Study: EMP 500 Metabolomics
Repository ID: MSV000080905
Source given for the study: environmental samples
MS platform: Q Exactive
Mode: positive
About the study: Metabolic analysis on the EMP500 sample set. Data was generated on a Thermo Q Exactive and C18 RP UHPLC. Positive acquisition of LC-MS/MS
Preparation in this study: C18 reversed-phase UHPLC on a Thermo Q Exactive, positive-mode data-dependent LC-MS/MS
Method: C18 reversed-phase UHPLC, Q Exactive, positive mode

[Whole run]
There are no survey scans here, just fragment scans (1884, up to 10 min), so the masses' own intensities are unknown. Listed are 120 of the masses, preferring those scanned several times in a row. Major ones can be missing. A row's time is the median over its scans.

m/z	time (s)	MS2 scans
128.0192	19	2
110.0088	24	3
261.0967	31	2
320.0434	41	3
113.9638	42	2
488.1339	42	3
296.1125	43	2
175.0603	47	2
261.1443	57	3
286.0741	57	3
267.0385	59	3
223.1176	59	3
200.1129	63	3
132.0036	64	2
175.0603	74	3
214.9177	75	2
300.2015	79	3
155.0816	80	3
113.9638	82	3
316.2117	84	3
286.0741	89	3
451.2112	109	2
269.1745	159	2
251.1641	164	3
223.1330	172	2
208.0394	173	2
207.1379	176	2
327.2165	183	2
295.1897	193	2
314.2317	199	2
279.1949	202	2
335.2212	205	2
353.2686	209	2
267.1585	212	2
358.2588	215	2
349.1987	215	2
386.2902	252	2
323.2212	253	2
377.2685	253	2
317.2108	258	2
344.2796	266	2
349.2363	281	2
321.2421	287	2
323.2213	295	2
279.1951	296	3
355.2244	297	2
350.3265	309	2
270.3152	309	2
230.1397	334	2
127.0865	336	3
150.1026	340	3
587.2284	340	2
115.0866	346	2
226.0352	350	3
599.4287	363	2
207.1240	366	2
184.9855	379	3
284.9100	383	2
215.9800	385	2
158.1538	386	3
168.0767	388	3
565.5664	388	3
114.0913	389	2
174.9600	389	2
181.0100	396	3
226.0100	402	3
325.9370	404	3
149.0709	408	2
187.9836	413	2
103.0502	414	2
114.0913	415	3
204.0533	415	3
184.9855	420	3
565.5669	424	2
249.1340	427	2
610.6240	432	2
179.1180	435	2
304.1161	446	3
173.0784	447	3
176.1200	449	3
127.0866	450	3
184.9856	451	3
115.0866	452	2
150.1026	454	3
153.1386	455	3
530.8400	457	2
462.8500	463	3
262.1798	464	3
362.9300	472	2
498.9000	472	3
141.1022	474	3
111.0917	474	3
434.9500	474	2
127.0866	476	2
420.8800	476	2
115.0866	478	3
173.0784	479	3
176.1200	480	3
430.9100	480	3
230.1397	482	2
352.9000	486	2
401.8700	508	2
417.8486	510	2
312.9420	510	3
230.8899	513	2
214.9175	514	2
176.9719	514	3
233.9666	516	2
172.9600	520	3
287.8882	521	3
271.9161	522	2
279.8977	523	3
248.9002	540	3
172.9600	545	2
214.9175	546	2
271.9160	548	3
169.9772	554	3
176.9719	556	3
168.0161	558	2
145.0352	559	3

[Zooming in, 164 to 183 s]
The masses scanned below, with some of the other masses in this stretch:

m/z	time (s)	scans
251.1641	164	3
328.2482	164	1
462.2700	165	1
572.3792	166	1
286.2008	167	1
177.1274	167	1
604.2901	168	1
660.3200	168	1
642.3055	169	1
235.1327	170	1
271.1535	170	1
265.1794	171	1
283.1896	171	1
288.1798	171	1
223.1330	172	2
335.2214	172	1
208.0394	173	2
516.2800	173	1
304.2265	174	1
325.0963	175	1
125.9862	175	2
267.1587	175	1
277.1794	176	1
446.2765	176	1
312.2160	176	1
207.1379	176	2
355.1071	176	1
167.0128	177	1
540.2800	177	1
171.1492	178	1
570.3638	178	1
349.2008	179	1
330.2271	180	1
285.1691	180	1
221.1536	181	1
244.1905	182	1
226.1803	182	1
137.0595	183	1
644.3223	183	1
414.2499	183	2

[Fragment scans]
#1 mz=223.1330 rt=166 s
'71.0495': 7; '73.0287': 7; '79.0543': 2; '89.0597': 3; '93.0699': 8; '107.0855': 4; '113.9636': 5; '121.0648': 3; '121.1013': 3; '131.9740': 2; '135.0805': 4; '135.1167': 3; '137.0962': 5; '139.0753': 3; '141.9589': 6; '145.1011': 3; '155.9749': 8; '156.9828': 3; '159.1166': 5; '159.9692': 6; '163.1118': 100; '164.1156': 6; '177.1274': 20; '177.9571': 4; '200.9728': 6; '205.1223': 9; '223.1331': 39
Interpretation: C13H19O3+; most likely C13H18O3 as [M+H]+. No structure assigned.
Annotated peaks: 223.1331 C13H19O3+ (precursor); 205.1223 C13H17O2+ (loss of H2O); 177.1274 C12H17O+ (loss of CH2O2); 163.1118 C11H15O+ (loss of C2H4O2); 159.1166 C12H15+ (loss of CH2O2 + H2O); 137.0962 C9H13O+ (loss of C4H6O2); 93.0699 C7H9+; 73.0287 C3H5O2+; 71.0495 C4H7O+
Chance of each structure for C13H18O3 [M+H]+: CC(=O)OC1CCCC2=CC(=O)CCC21C 0.06; CC12CCCC1=C(CCC(=O)O)C(=O)CC2 0.04; none of these 0.90

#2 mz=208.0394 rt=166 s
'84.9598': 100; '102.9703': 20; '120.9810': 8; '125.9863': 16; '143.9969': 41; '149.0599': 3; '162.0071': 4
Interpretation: Reads as calcium adduct ion (CaC7H10N3O2+).

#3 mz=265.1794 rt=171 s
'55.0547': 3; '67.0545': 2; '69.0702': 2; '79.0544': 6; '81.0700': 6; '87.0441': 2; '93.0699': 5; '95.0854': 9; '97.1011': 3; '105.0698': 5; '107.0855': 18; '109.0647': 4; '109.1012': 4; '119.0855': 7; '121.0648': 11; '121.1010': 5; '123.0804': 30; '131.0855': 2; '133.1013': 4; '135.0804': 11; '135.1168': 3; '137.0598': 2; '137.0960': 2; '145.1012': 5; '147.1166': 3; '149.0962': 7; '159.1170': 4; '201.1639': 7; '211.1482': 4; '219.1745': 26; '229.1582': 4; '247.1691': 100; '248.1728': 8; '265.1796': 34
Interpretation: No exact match. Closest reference: FA 18:2;O3 ([M+H-2H2O]+ 293.2111), shifted by -28.0313 (-C2H4). (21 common, 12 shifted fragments) That gives C16H25O3+. The link is tentative.
Annotated peaks: 265.1796 C16H25O3+ (precursor); 247.1691 C16H23O2+ (loss of H2O); 229.1582 C16H21O+ (loss of 2 H2O); 219.1745 C15H23O+ (loss of CH2O2); 211.1482 C16H19+ (loss of 3 H2O); 201.1639 C15H21+ (loss of CH2O2 + H2O); 159.1170 C12H15+; 149.0962 C10H13O+; 147.1166 C11H15+; 145.1012 C11H13+; 137.0960 C9H13O+; 135.1168 C10H15+; 135.0804 C9H11O+; 133.1013 C10H13+; 131.0855 C10H11+; 123.0804 C8H11O+; 121.1010 C9H13+; 121.0648 C8H9O+; 119.0855 C9H11+; 109.1012 C8H13+; 109.0647 C7H9O+; 107.0855 C8H11+; 105.0698 C8H9+; 97.1011 C7H13+; 95.0854 C7H11+; 93.0699 C7H9+; 81.0700 C6H9+; 79.0544 C6H7+; 69.0702 C5H9+; 67.0545 C5H7+; 55.0547 C4H7+

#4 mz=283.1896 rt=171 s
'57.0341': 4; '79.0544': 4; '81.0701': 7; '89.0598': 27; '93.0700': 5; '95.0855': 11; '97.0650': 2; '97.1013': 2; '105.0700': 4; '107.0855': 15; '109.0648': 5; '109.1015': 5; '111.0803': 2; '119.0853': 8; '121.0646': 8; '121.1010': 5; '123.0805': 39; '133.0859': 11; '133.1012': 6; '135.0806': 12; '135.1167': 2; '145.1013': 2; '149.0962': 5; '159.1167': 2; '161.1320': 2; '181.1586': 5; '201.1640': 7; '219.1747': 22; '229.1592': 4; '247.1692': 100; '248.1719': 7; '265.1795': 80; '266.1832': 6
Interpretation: C16H27O4+; most likely C16H26O4 as [M+H]+. No structure assigned.
Annotated peaks: 265.1795 C16H25O3+ (loss of H2O); 247.1692 C16H23O2+ (loss of 2 H2O); 229.1592 C16H21O+ (loss of 3 H2O); 219.1747 C15H23O+ (loss of CH2O2 + H2O); 201.1640 C15H21+; 181.1586 C12H21O+; 149.0962 C10H13O+; 135.0806 C9H11O+; 133.1012 C10H13+; 123.0805 C8H11O+; 121.1010 C9H13+; 121.0646 C8H9O+; 119.0853 C9H11+; 109.1015 C8H13+; 109.0648 C7H9O+; 107.0855 C8H11+; 95.0855 C7H11+; 93.0700 C7H9+; 81.0701 C6H9+; 79.0544 C6H7+; 57.0341 C3H5O+

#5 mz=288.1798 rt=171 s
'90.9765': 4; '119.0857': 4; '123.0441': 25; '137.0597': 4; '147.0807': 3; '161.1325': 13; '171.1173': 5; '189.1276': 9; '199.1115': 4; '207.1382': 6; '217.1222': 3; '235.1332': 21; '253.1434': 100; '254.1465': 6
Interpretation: C14H26NO5+; most likely C14H22O5 as [M+NH4]+. No structure assigned.
Annotated peaks: 253.1434 C14H21O4+ (loss of H2O + NH3); 235.1332 C14H19O3+ (loss of 2 H2O + NH3); 207.1382 C13H19O2+; 189.1276 C13H17O+; 171.1173 C13H15+; 161.1325 C12H17+; 137.0597 C8H9O2+; 123.0441 C7H7O2+; 119.0857 C9H11+

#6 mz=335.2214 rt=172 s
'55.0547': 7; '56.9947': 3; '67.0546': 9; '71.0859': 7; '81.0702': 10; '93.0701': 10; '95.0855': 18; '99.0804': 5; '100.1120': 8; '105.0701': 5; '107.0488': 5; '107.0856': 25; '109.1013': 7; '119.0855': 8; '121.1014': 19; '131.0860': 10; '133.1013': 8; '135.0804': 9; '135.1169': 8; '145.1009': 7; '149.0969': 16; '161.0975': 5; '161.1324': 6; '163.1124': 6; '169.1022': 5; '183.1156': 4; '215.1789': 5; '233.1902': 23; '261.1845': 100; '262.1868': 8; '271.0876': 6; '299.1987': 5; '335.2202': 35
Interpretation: The ion is C20H31O4+.
Annotated peaks: 335.2202 C20H31O4+ (precursor); 261.1845 C17H25O2+ (loss of C3H6O2); 233.1902 C16H25O+; 215.1789 C16H23+; 169.1022 C13H13+; 163.1124 C11H15O+; 161.1324 C12H17+; 149.0969 C10H13O+; 145.1009 C11H13+; 135.1169 C10H15+; 135.0804 C9H11O+; 133.1013 C10H13+; 131.0860 C10H11+; 121.1014 C9H13+; 119.0855 C9H11+; 109.1013 C8H13+; 107.0856 C8H11+; 107.0488 C7H7O+; 105.0701 C8H9+; 99.0804 C6H11O+; 95.0855 C7H11+; 93.0701 C7H9+; 81.0702 C6H9+; 71.0859 C5H11+; 67.0546 C5H7+; 55.0547 C4H7+

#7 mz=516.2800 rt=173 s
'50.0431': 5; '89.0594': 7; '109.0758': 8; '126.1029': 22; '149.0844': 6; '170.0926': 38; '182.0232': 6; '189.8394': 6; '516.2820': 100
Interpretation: By mass alone: 109.0758 C6H9N2+, 89.0594 C4H9O2+. No confident formula. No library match.

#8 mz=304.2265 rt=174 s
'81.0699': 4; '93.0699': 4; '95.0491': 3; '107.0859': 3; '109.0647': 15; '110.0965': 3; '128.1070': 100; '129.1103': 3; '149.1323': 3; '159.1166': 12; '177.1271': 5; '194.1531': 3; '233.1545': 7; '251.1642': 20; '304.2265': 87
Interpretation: The ion is C19H30NO2+.
Annotated peaks: 304.2265 C19H30NO2+ (precursor); 233.1545 C15H21O2+ (loss of C4H9N); 177.1271 C12H17O+; 159.1166 C12H15+; 128.1070 C7H14NO+; 109.0647 C7H9O+

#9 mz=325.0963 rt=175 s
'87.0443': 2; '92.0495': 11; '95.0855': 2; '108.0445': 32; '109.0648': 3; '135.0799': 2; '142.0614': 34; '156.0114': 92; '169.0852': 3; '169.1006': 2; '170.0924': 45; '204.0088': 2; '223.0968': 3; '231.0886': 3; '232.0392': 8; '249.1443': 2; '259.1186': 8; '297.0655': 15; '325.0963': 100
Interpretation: C13H17N4O4S+; most likely C13H16N4O4S as [M+H]+. No structure assigned. Class: Benzene and substituted derivatives.
Annotated peaks: 325.0963 C13H17N4O4S+ (precursor); 297.0655 C11H13N4O4S+ (loss of C2H4); 259.1186 C13H15N4O2+ (loss of H2O2S); 232.0392 C7H10N3O4S+ (loss of C6H7N); 170.0924 C7H12N3O2+; 156.0114 C6H6NO2S+; 142.0614 C5H8N3O2+; 108.0445 C6H6NO+; 92.0495 C6H6N+
Chance of each structure for C13H16N4O4S [M+H]+: CCOc1nc(NS(=O)(=O)c2ccc(N)cc2)cc(OC)n1 (in silico) 0.09; CCOc1cc(NS(=O)(=O)c2ccc(N)cc2)nc(OC)n1 (in silico) 0.05; CCOc1cc(OC)nc(NS(=O)(=O)c2ccc(N)cc2)n1 (in silico) 0.03; none of these 0.83

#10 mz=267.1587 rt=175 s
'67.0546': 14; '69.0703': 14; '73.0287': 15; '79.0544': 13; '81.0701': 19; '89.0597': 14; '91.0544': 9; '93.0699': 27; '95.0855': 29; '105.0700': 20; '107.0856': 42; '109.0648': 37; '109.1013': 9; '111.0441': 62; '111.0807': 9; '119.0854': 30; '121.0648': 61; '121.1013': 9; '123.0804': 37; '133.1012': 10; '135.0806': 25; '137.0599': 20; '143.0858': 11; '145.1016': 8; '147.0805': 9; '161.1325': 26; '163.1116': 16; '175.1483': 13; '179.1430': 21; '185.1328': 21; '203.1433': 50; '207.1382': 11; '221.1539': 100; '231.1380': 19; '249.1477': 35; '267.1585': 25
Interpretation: The ion is C15H23O4+.
Annotated peaks: 267.1585 C15H23O4+ (precursor); 249.1477 C15H21O3+ (loss of H2O); 231.1380 C15H19O2+ (loss of 2 H2O); 221.1539 C14H21O2+ (loss of CH2O2); 207.1382 C13H19O2+ (loss of C2H4O2); 203.1433 C14H19O+ (loss of CH2O2 + H2O); 185.1328 C14H17+; 179.1430 C12H19O+ (loss of C3H4O3); 175.1483 C13H19+ (loss of C2H4O4); 163.1116 C11H15O+; 161.1325 C12H17+; 147.0805 C10H11O+; 145.1016 C11H13+; 143.0858 C11H11+; 137.0599 C8H9O2+; 135.0806 C9H11O+; 133.1012 C10H13+; 123.0804 C8H11O+; 121.1013 C9H13+; 121.0648 C8H9O+; 119.0854 C9H11+; 111.0807 C7H11O+; 111.0441 C6H7O2+; 109.1013 C8H13+; 109.0648 C7H9O+; 107.0856 C8H11+; 105.0700 C8H9+; 95.0855 C7H11+; 93.0699 C7H9+; 91.0544 C7H7+; 81.0701 C6H9+; 79.0544 C6H7+; 73.0287 C3H5O2+; 69.0703 C5H9+; 67.0546 C5H7+

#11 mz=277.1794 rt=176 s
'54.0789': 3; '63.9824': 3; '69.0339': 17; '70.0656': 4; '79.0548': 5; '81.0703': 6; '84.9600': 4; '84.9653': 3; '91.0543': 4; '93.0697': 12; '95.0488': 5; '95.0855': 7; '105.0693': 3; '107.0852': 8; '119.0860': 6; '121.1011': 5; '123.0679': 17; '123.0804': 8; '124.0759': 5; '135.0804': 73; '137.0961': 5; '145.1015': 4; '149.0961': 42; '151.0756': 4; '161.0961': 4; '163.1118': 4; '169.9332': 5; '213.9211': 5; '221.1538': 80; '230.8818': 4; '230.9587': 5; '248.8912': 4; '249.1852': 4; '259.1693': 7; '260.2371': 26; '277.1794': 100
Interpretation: The ion is C17H25O3+.
Annotated peaks: 277.1794 C17H25O3+ (precursor); 259.1693 C17H23O2+ (loss of H2O); 249.1852 C16H25O2+ (loss of CO); 221.1538 C14H21O2+ (loss of C3H4O); 163.1118 C11H15O+; 161.0961 C11H13O+; 151.0756 C9H11O2+; 149.0961 C10H13O+; 145.1015 C11H13+; 137.0961 C9H13O+; 135.0804 C9H11O+; 123.0804 C8H11O+; 121.1011 C9H13+; 119.0860 C9H11+; 107.0852 C8H11+; 105.0693 C8H9+; 95.0855 C7H11+; 95.0488 C6H7O+; 93.0697 C7H9+; 91.0543 C7H7+; 81.0703 C6H9+; 79.0548 C6H7+; 69.0339 C4H5O+

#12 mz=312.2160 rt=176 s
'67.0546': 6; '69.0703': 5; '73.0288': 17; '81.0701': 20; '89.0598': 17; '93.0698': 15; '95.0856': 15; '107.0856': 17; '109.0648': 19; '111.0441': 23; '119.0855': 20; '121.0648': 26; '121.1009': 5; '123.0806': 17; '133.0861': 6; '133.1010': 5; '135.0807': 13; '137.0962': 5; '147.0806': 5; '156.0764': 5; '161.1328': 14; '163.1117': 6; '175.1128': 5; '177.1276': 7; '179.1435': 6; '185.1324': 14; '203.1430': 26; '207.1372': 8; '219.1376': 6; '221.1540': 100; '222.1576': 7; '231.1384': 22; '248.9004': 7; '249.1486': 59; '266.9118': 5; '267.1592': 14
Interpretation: The ion is C17H30NO4+.
Annotated peaks: 267.1592 C15H23O4+ (loss of C2H7N); 249.1486 C15H21O3+; 231.1384 C15H19O2+; 221.1540 C14H21O2+ (loss of C3H9NO2); 219.1376 C14H19O2+; 207.1372 C13H19O2+; 203.1430 C14H19O+; 185.1324 C14H17+; 179.1435 C12H19O+; 177.1276 C12H17O+; 163.1117 C11H15O+; 161.1328 C12H17+; 147.0806 C10H11O+; 137.0962 C9H13O+; 135.0807 C9H11O+; 133.1010 C10H13+; 123.0806 C8H11O+; 121.1009 C9H13+; 121.0648 C8H9O+; 119.0855 C9H11+; 111.0441 C6H7O2+; 109.0648 C7H9O+; 107.0856 C8H11+; 95.0856 C7H11+; 93.0698 C7H9+; 81.0701 C6H9+; 73.0288 C3H5O2+; 69.0703 C5H9+; 67.0546 C5H7+

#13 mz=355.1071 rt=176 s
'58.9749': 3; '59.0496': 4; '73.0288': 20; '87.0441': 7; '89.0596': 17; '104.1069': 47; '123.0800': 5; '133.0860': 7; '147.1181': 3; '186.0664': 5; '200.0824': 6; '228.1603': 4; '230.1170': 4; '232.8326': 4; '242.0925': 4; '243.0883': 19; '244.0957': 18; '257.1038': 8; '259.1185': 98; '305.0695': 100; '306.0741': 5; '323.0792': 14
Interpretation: C14H19N4O5S+; most likely C14H18N4O5S as [M+H]+. No structure assigned.
Annotated peaks: 323.0792 C13H15N4O4S+ (loss of CH4O); 305.0695 C13H13N4O3S+; 259.1185 C13H15N4O2+ (loss of CH4O3S); 257.1038 C13H13N4O2+; 244.0957 C12H12N4O2+•; 243.0883 C12H11N4O2+; 200.0824 C11H10N3O+; 186.0664 C10H8N3O+; 133.0860 C6H13O3+; 123.0800 C8H11O+; 104.1069 C5H14NO+; 89.0596 C4H9O2+; 87.0441 C4H7O2+; 73.0288 C3H5O2+; 59.0496 C3H7O+

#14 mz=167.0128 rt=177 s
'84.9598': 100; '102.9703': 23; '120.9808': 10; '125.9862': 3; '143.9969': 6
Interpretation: Reads as calcium adduct ion (CaC5H7N2O2+).

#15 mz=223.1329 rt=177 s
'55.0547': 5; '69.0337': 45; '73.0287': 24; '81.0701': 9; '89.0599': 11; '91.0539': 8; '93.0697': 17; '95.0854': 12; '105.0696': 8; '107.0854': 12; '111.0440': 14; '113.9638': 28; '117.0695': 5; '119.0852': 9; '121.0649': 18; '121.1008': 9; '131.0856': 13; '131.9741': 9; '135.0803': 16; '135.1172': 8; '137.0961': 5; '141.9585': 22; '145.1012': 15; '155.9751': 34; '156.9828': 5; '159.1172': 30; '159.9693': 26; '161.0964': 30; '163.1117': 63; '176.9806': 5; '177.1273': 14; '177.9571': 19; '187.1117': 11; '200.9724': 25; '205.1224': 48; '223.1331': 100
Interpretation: The ion is C13H19O3+.
Annotated peaks: 223.1331 C13H19O3+ (precursor); 205.1224 C13H17O2+ (loss of H2O); 187.1117 C13H15O+ (loss of 2 H2O); 177.1273 C12H17O+ (loss of CH2O2); 163.1117 C11H15O+ (loss of C2H4O2); 161.0964 C11H13O+ (loss of C2H6O2); 159.1172 C12H15+ (loss of CH2O2 + H2O); 145.1012 C11H13+ (loss of C2H6O3); 137.0961 C9H13O+ (loss of C4H6O2); 135.1172 C10H15+ (loss of C3H4O3); 135.0803 C9H11O+ (loss of C4H8O2); 131.0856 C10H11+ (loss of C3H8O3); 121.1008 C9H13+; 121.0649 C8H9O+; 119.0852 C9H11+; 117.0695 C9H9+; 111.0440 C6H7O2+; 107.0854 C8H11+; 105.0696 C8H9+; 95.0854 C7H11+; 93.0697 C7H9+; 91.0539 C7H7+; 81.0701 C6H9+; 73.0287 C3H5O2+; 69.0337 C4H5O+; 55.0547 C4H7+

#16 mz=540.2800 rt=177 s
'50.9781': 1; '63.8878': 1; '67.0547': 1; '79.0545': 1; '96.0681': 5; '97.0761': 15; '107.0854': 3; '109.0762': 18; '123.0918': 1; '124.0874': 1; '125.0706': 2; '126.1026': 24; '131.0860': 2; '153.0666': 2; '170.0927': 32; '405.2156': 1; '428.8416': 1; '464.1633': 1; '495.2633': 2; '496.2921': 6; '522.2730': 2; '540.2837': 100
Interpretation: Neutral losses: CO2 to 496.2921. By mass alone: 109.0762 C6H9N2+, 107.0854 C8H11+, 97.0761 C5H9N2+. No confident formula. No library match.

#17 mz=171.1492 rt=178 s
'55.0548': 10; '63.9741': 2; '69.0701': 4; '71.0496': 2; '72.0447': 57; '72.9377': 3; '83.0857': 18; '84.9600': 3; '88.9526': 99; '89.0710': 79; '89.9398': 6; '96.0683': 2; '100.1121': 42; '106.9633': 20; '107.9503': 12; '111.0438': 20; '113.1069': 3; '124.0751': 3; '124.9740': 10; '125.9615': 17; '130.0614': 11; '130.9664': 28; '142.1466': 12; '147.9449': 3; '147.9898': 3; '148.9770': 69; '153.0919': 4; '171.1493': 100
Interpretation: C9H19N2O+; most likely C9H18N2O as [M+H]+. No structure assigned.

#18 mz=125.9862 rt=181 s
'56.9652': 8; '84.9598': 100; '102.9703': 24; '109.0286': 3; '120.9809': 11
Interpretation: Reads as calcium adduct ion (CaC3H4NO2+).

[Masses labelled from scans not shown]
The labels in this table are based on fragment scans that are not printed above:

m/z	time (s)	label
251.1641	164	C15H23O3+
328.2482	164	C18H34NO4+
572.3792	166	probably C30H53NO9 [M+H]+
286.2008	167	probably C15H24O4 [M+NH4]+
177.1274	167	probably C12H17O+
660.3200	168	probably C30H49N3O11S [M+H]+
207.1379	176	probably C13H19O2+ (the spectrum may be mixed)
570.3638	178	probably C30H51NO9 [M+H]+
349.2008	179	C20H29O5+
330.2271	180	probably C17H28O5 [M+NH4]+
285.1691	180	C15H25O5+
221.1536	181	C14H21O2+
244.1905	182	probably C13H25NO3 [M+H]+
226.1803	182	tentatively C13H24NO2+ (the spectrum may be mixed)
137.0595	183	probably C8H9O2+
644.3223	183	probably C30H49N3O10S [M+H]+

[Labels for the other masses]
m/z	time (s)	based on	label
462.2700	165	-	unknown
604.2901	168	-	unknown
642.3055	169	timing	probably [M+H-H2O]+ of the molecule that gives 660.3200 (C30H49N3O11S)
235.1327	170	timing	probably [M+H-2H2O]+ of the molecule that gives 288.1798 (C14H22O5)
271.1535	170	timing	probably [M+H]+ of the molecule that gives 288.1798 (C14H22O5)
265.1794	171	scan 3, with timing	probably [M+H-H2O]+ of the molecule that gives 283.1896 (C16H26O4)
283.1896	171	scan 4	probably C16H26O4 [M+H]+
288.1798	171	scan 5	probably C14H22O5 [M+NH4]+
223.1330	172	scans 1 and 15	probably C13H18O3 [M+H]+
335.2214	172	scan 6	C20H31O4+
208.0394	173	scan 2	probably a calcium adduct ion
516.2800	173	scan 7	unknown
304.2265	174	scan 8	C19H30NO2+
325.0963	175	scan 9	probably C13H16N4O4S [M+H]+
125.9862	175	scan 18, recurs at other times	probably a calcium adduct ion (perhaps background, or a peak's tail)
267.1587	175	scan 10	C15H23O4+
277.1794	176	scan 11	C17H25O3+
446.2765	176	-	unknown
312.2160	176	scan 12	C17H30NO4+
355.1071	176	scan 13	probably C14H18N4O5S [M+H]+
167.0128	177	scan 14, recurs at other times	probably a calcium adduct ion (perhaps background, or a peak's tail)
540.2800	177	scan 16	unknown
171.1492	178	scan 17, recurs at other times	probably C9H18N2O [M+H]+ (perhaps background, or a peak's tail)
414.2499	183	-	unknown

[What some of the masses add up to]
- At 168 s, 2 masses probably come from one molecule, C30H49N3O11S: 660.3200 [M+H]+ and 642.3055 [M+H-H2O]+.
- At 171 s, 2 masses probably come from one molecule, C16H26O4: 283.1896 [M+H]+ and 265.1794 [M+H-H2O]+.
- At 171 s, 3 masses probably come from one molecule, C14H22O5: 288.1798 [M+NH4]+, 271.1535 [M+H]+ and 235.1327 [M+H-2H2O]+.